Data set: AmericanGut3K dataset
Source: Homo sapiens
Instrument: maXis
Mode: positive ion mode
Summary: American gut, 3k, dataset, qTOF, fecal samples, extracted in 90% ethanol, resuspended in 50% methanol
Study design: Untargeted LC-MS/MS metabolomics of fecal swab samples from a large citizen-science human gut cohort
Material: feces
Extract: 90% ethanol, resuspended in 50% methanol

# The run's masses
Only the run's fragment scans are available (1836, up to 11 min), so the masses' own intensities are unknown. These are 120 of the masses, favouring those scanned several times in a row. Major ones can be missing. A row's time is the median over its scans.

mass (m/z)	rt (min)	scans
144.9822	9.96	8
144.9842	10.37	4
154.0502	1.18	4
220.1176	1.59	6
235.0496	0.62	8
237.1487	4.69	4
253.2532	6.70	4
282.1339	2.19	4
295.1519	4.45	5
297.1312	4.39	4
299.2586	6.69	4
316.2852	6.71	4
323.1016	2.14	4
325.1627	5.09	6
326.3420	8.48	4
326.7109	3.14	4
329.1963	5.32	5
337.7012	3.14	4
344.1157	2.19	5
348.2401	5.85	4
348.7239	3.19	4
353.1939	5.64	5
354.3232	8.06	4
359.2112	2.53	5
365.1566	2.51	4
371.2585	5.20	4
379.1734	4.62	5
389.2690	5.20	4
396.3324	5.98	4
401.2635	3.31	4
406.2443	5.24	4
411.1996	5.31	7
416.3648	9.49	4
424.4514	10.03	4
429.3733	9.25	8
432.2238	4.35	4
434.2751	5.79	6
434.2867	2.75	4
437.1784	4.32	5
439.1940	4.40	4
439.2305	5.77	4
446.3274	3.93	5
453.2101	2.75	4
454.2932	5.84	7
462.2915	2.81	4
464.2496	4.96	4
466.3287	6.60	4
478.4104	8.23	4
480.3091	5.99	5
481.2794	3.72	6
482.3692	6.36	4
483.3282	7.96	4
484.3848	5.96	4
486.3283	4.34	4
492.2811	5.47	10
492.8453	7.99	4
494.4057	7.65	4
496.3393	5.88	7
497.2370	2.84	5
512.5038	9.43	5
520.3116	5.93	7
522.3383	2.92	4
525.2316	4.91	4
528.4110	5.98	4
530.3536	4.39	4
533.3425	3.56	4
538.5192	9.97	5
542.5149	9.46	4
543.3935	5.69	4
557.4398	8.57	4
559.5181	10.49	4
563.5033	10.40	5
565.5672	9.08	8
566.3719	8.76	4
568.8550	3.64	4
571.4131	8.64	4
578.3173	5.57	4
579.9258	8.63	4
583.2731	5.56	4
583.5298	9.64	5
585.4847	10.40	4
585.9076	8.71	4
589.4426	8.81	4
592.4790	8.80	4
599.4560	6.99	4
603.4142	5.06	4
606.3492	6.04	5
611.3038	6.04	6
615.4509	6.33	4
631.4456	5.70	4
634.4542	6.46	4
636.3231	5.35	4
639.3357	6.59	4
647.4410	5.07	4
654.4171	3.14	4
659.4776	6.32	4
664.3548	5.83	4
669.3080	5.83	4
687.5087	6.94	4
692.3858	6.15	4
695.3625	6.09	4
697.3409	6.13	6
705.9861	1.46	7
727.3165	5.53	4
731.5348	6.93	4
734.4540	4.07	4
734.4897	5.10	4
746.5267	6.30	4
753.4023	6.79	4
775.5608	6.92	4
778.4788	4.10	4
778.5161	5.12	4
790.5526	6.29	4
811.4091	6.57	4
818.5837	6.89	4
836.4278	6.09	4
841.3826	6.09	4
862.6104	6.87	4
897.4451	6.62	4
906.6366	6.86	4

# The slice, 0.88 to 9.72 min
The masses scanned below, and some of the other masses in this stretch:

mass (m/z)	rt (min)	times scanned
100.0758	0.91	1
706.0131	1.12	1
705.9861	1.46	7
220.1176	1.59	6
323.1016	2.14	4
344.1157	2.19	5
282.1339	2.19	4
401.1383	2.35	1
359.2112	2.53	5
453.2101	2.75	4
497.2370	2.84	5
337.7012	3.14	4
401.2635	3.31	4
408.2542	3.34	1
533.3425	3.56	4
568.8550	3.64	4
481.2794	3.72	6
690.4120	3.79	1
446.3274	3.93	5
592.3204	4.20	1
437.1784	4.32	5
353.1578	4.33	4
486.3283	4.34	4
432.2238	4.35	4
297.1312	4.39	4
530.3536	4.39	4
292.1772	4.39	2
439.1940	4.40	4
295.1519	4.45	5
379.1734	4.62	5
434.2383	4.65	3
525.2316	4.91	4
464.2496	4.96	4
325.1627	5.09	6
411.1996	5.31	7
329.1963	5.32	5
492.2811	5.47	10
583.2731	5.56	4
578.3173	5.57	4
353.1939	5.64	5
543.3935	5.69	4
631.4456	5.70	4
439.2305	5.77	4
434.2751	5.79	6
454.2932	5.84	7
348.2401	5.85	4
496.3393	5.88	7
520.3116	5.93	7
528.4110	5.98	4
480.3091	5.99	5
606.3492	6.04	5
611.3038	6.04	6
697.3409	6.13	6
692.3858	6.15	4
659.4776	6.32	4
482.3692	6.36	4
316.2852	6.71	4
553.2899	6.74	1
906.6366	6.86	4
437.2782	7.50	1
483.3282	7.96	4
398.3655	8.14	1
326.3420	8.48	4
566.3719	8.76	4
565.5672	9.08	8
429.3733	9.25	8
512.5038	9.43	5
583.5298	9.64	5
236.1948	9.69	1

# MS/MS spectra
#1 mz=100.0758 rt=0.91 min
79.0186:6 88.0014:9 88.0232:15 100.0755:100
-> The ion is C5H10NO+.

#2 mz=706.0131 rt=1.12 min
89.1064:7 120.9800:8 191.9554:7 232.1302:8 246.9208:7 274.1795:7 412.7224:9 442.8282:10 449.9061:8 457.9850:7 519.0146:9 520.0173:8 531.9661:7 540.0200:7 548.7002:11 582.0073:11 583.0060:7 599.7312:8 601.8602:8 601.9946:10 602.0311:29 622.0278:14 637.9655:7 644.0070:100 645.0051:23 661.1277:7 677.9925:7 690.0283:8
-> Fragments with one fitting formula: 89.1064 C4H13N2+. No confident formula. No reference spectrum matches.

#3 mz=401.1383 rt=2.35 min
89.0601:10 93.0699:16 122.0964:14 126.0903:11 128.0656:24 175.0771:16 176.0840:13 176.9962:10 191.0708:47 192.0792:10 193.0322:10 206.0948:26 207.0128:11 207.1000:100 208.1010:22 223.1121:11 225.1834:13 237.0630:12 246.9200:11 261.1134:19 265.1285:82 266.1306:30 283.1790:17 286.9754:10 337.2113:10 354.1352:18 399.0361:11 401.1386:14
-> Fragments with one fitting formula: 122.0964 C8H12N+, 93.0699 C7H9+, 89.0601 C4H9O2+. No confident formula. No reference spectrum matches.

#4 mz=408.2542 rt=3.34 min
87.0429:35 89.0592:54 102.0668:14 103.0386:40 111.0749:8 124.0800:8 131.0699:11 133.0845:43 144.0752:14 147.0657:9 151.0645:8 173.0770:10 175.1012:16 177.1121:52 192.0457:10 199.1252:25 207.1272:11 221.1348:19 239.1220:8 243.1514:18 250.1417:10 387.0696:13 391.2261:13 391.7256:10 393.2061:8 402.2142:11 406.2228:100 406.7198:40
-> Precursor loses NH3 to 391.2261. Fragments with one fitting formula: 103.0386 C4H7O3+, 89.0592 C4H9O2+, 87.0429 C4H7O2+. No confident formula. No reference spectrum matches.

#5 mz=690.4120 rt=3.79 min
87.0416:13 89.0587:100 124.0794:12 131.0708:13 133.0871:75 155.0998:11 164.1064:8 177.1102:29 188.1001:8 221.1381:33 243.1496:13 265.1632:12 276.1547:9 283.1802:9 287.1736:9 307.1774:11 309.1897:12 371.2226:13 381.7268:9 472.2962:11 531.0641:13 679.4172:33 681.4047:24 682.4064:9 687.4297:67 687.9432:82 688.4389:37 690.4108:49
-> Fragments with one fitting formula: 131.0708 C6H11O3+, 89.0587 C4H9O2+. No confident formula. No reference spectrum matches.

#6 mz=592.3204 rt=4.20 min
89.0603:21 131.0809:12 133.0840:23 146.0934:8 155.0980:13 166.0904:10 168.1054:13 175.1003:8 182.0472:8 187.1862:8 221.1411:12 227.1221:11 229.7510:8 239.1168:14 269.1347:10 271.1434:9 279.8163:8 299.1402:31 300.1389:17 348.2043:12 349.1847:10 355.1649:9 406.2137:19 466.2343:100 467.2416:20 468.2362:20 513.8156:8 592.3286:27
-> Fragments with one fitting formula: 131.0809 C5H11N2O2+, 89.0603 C4H9O2+. No confident formula. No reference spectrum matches.

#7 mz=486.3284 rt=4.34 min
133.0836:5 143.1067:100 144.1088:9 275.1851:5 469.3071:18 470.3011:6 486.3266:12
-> Tentative composition C22H48NO10+. Another ion of the same compound would help confirm this.
Assigned peaks:
  143.1067 C8H15O2+
  486.3266 C22H48NO10+ precursor

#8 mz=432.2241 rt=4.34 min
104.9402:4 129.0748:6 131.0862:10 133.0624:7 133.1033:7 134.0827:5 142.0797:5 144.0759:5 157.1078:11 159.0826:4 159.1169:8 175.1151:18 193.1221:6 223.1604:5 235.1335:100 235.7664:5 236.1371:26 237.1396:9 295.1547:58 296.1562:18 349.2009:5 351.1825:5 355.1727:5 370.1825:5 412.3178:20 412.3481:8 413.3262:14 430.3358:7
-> The ion is C20H34NO9+. This scan alone may not settle the call.
Assigned peaks:
  131.0862 C10H11+
  159.1169 C12H15+
  193.1221 C12H17O2+
  235.1335 C14H19O3+
  295.1547 C16H23O5+
  355.1727 C18H27O7+

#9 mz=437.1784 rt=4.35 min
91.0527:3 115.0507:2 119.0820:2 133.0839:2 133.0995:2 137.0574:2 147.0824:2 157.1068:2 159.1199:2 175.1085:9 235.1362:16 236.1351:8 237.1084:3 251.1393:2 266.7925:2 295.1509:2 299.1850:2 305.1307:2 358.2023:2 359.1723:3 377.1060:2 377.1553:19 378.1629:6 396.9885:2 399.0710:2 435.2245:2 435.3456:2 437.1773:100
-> Tentative composition C20H30NaO9+.
Assigned peaks:
  137.0574 C6H10NaO2+
  175.1085 C10H16NaO+
  237.1084 C11H18NaO4+
  251.1393 C16H20NaO+
  295.1509 C14H24NaO5+
  299.1850 C16H27O5+
  377.1553 C18H26NaO7+
  378.1629 C18H27NaO7+•
  437.1773 C20H30NaO9+ precursor

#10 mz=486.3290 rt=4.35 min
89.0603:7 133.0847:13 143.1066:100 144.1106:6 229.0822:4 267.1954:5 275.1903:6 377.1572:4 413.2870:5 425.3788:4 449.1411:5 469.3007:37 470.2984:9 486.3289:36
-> Tentative composition C22H48NO10+. Another ion of the same compound would help confirm this.
Assigned peaks:
  89.0603 C4H9O2+
  133.0847 C6H13O3+
  143.1066 C8H15O2+
  267.1954 C16H27O3+
  469.3007 C22H45O10+
  486.3289 C22H48NO10+ precursor

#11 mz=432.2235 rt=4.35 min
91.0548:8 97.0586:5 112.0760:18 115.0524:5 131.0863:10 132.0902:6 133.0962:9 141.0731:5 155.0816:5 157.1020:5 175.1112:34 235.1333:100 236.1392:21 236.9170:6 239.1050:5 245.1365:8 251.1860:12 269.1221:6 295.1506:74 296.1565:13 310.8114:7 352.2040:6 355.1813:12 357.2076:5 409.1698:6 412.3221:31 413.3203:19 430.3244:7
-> Tentative composition C20H34NO9+.
Assigned peaks:
  91.0548 C7H7+
  112.0760 C6H10NO+
  131.0863 C10H11+
  175.1112 C12H15O+
  235.1333 C14H19O3+
  245.1365 C12H21O5+
  251.1860 C12H27O5+
  269.1221 C10H21O8+

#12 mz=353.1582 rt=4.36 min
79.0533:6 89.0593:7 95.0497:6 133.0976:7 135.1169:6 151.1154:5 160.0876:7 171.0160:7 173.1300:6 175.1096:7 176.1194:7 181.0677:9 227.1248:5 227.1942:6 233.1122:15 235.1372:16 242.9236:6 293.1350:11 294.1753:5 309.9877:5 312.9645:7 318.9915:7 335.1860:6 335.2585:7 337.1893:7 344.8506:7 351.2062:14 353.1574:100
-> Tentative composition C16H26NaO7+. This scan alone may not settle the call.

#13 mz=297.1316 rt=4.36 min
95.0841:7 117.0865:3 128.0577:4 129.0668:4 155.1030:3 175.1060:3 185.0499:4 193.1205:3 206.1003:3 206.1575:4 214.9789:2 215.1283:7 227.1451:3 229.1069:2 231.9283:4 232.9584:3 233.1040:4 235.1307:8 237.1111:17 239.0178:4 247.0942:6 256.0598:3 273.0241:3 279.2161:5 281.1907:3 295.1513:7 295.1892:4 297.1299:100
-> Tentative composition C13H22NaO6+. This scan alone may not settle the call.

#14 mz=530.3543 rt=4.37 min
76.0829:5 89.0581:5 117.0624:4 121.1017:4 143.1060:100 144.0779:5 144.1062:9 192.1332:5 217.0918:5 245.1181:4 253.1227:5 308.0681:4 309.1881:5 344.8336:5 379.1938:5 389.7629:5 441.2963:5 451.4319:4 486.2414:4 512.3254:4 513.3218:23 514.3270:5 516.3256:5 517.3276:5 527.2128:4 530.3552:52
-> [M+NH4]+ of C24H48O11; best candidate, uncertain: CCCCCC(=O)OCCOCCOCCOCCOCCOCCOCCOCCOCCO. Likely class: Fatty Acyls. This scan alone may not settle the call.
Candidates for C24H48O11 [M+NH4]+, with the chance of each:
  CCCCCC(=O)OCCOCCOCCOCCOCCOCCOCCOCCOCCO: 0.67
  something else: 0.33
Assigned peaks:
  121.1017 C9H13+
  143.1060 C8H15O2+
  245.1181 C15H17O3+
  253.1227 C17H17O2+
  530.3552 C24H52NO11+ precursor

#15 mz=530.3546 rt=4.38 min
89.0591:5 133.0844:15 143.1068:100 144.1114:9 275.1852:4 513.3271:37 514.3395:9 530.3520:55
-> [M+NH4]+ of C24H48O11; best candidate, uncertain: CCCCCC(=O)OCCOCCOCCOCCOCCOCCOCCOCCOCCO. Likely class: Fatty Acyls.
Candidates for C24H48O11 [M+NH4]+, with the chance of each:
  CCCCCC(=O)OCCOCCOCCOCCOCCOCCOCCOCCOCCO: 0.69
  something else: 0.31
Assigned peaks:
  89.0591 C4H9O2+
  143.1068 C8H15O2+
  275.1852 C14H27O5+
  513.3271 C24H49O11+
  530.3520 C24H52NO11+ precursor

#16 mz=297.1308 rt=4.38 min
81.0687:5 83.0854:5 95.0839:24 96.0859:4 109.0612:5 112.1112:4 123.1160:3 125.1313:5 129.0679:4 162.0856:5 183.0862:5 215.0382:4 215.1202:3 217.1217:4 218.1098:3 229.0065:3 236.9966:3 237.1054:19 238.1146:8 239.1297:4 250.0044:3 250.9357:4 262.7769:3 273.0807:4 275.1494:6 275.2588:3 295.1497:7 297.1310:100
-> Tentative composition C13H22NaO6+.

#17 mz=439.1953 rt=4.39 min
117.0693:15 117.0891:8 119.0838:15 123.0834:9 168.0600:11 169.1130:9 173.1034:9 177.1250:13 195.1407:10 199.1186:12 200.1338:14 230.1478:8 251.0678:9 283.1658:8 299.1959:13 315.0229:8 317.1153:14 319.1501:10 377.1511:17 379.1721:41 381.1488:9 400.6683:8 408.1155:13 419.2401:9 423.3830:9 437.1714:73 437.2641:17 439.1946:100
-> Tentative composition C20H32NaO9+. This scan alone may not settle the call.

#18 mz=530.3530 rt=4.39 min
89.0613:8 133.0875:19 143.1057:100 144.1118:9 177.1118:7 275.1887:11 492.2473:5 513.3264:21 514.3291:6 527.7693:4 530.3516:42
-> [M+NH4]+ of C24H48O11; best candidate, uncertain: CCCCCC(=O)OCCOCCOCCOCCOCCOCCOCCOCCOCCO. Likely class: Fatty Acyls.
Candidates for C24H48O11 [M+NH4]+, with the chance of each:
  CCCCCC(=O)OCCOCCOCCOCCOCCOCCOCCOCCOCCO: 0.69
  something else: 0.31
Assigned peaks:
  143.1057 C8H15O2+
  177.1118 C8H17O4+
  275.1887 C17H25NO2+•
  513.3264 C24H49O11+
  530.3516 C24H52NO11+ precursor

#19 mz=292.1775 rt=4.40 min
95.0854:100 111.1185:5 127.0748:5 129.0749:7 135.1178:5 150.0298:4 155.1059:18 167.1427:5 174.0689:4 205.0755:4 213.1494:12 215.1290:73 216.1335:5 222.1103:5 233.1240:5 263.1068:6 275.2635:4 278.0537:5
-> Likely formula C13H22O6 ([M+NH4]+, ion C13H26NO6+). This scan alone may not settle the call.
Assigned peaks:
  95.0854 C7H11+
  127.0748 C7H11O2+
  155.1059 C9H15O2+
  167.1427 C11H19O+
  213.1494 C12H21O3+

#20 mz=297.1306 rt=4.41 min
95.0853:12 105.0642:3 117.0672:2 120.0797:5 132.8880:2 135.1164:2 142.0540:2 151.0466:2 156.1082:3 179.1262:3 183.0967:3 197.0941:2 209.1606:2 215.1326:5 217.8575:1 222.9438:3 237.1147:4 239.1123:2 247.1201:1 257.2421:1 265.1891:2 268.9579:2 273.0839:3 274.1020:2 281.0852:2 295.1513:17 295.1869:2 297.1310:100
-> Comes out with scan 19, and together they fit one molecule, C13H22O6, as [M+NH4]+ there and [M+Na]+ here. Without that clue: Precursor loses C6H12O6 to 117.0672. Fragments with one fitting formula: 135.1164 C10H15+, 120.0797 C8H10N+, 95.0853 C7H11+. No confident formula. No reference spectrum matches.

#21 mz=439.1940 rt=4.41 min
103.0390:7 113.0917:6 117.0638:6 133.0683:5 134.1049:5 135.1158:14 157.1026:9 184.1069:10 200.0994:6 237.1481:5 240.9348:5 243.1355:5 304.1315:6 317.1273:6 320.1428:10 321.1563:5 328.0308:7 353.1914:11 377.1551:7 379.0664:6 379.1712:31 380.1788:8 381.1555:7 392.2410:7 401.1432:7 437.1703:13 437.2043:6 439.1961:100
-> Tentative composition C20H32NaO9+.

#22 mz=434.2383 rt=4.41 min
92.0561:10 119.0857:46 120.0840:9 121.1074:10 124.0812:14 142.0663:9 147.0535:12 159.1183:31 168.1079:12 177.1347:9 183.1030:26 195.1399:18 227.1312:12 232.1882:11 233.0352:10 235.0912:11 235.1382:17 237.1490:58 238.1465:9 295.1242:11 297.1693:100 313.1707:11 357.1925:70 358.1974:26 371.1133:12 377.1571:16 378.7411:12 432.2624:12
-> Tentative composition C20H36NO9+. This scan alone may not settle the call.
Assigned peaks:
  119.0857 C9H11+
  183.1030 C13H13N+•
  227.1312 C15H17NO+•
  237.1490 C14H21O3+
  297.1693 C16H25O5+

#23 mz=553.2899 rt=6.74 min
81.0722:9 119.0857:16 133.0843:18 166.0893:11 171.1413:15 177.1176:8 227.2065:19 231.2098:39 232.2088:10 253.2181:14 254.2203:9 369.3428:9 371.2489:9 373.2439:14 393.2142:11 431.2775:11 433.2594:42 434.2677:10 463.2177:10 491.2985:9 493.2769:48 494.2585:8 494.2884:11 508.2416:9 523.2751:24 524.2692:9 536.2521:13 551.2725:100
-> Fragments with one fitting formula: 119.0857 C9H11+. No confident formula. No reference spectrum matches.

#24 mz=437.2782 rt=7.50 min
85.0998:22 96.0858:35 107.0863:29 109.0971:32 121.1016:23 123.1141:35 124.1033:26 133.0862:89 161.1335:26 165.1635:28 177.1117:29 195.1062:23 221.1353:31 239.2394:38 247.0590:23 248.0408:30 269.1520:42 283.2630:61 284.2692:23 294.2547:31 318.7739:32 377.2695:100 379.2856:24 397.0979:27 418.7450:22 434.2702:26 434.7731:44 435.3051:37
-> Fragments with one fitting formula: 165.1635 C12H21+, 133.0862 C6H13O3+, 121.1016 C9H13+, 107.0863 C8H11+. No confident formula. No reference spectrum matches.

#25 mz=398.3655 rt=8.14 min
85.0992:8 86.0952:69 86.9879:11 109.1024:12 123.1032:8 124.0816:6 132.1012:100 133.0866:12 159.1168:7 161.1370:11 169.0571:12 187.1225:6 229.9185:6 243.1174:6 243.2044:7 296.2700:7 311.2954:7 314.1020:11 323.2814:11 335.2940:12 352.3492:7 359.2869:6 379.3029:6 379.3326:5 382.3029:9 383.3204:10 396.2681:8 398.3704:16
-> The ion is C24H48NO3+. This scan alone may not settle the call.

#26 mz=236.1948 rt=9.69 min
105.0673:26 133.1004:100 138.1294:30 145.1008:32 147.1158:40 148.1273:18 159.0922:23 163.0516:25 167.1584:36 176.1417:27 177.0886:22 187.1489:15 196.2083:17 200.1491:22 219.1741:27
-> No confident formula. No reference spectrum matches.

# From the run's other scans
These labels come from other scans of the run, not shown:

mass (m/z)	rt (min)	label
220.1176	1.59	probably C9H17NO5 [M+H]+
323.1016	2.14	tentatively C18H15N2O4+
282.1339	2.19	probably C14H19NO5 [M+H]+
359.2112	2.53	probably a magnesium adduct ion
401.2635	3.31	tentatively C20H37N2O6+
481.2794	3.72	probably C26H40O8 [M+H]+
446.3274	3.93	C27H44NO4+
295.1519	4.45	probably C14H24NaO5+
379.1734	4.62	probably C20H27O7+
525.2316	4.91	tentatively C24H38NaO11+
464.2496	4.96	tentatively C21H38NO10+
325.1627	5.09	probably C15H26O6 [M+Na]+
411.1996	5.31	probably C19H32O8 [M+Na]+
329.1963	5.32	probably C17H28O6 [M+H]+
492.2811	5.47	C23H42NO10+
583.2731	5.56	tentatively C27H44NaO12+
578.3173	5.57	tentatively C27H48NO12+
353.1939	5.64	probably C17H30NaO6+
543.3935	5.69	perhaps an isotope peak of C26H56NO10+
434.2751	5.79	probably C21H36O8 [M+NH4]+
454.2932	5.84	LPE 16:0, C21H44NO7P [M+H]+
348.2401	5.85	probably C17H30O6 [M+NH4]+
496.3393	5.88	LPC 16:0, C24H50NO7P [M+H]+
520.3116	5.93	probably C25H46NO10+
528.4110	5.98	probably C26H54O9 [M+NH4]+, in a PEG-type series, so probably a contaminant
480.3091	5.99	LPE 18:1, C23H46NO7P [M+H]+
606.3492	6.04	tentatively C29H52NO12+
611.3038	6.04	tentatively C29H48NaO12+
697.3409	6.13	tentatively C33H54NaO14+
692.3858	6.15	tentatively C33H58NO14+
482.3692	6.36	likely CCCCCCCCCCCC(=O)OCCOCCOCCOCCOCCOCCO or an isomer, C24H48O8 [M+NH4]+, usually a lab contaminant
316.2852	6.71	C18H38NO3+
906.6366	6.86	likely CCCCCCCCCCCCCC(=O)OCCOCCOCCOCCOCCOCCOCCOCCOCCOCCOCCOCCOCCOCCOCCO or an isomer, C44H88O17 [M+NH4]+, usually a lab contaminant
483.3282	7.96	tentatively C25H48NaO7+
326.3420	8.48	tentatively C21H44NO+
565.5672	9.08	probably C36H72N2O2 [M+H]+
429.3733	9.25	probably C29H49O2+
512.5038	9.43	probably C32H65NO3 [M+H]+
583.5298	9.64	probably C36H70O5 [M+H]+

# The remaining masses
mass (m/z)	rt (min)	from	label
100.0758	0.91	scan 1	probably C5H10NO+
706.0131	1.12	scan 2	unknown
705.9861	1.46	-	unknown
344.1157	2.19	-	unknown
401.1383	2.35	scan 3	unknown
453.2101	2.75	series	probably an ethoxylated polymer, one of a series 44.026 Da apart in neutral mass
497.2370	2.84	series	probably an ethoxylated polymer, one of a series 44.026 Da apart in neutral mass
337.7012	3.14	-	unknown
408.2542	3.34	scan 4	unknown
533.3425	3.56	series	probably an ethoxylated polymer, one of a series 44.026 Da apart in neutral mass
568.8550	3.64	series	probably an ethoxylated polymer, one of a series 44.026 Da apart in neutral mass
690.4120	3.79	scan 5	unknown
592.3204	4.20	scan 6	unknown
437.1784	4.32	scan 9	tentatively C20H30NaO9+
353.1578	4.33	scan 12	tentatively C16H26NaO7+
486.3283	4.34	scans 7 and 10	tentatively C22H48NO10+
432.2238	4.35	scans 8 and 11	probably C20H34NO9+
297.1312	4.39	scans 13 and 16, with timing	probably [M+Na]+ of the molecule that gives 292.1772 (C13H22O6)
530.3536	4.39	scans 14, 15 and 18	tentatively CCCCCC(=O)OCCOCCOCCOCCOCCOCCOCCOCCOCCO, C24H48O11 [M+NH4]+, usually a lab contaminant
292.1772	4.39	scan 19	probably C13H22O6 [M+NH4]+
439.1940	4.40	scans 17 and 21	tentatively C20H32NaO9+
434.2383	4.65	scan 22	tentatively C20H36NO9+
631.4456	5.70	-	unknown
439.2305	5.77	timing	probably [M+Na]+ of the molecule that gives 434.2751 (C21H36O8)
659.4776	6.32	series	probably an ethoxylated polymer, one of a series 44.026 Da apart in neutral mass
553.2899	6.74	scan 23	unknown
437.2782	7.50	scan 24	unknown
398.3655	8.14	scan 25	probably C24H48NO3+
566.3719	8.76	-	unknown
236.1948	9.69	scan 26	unknown

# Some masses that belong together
- At 4.39 min, 2 masses probably come from one molecule, C13H22O6: 292.1772 [M+NH4]+ and 297.1312 [M+Na]+.
- At 5.79 min, 2 masses probably come from one molecule, C21H36O8: 434.2751 [M+NH4]+ and 439.2305 [M+Na]+.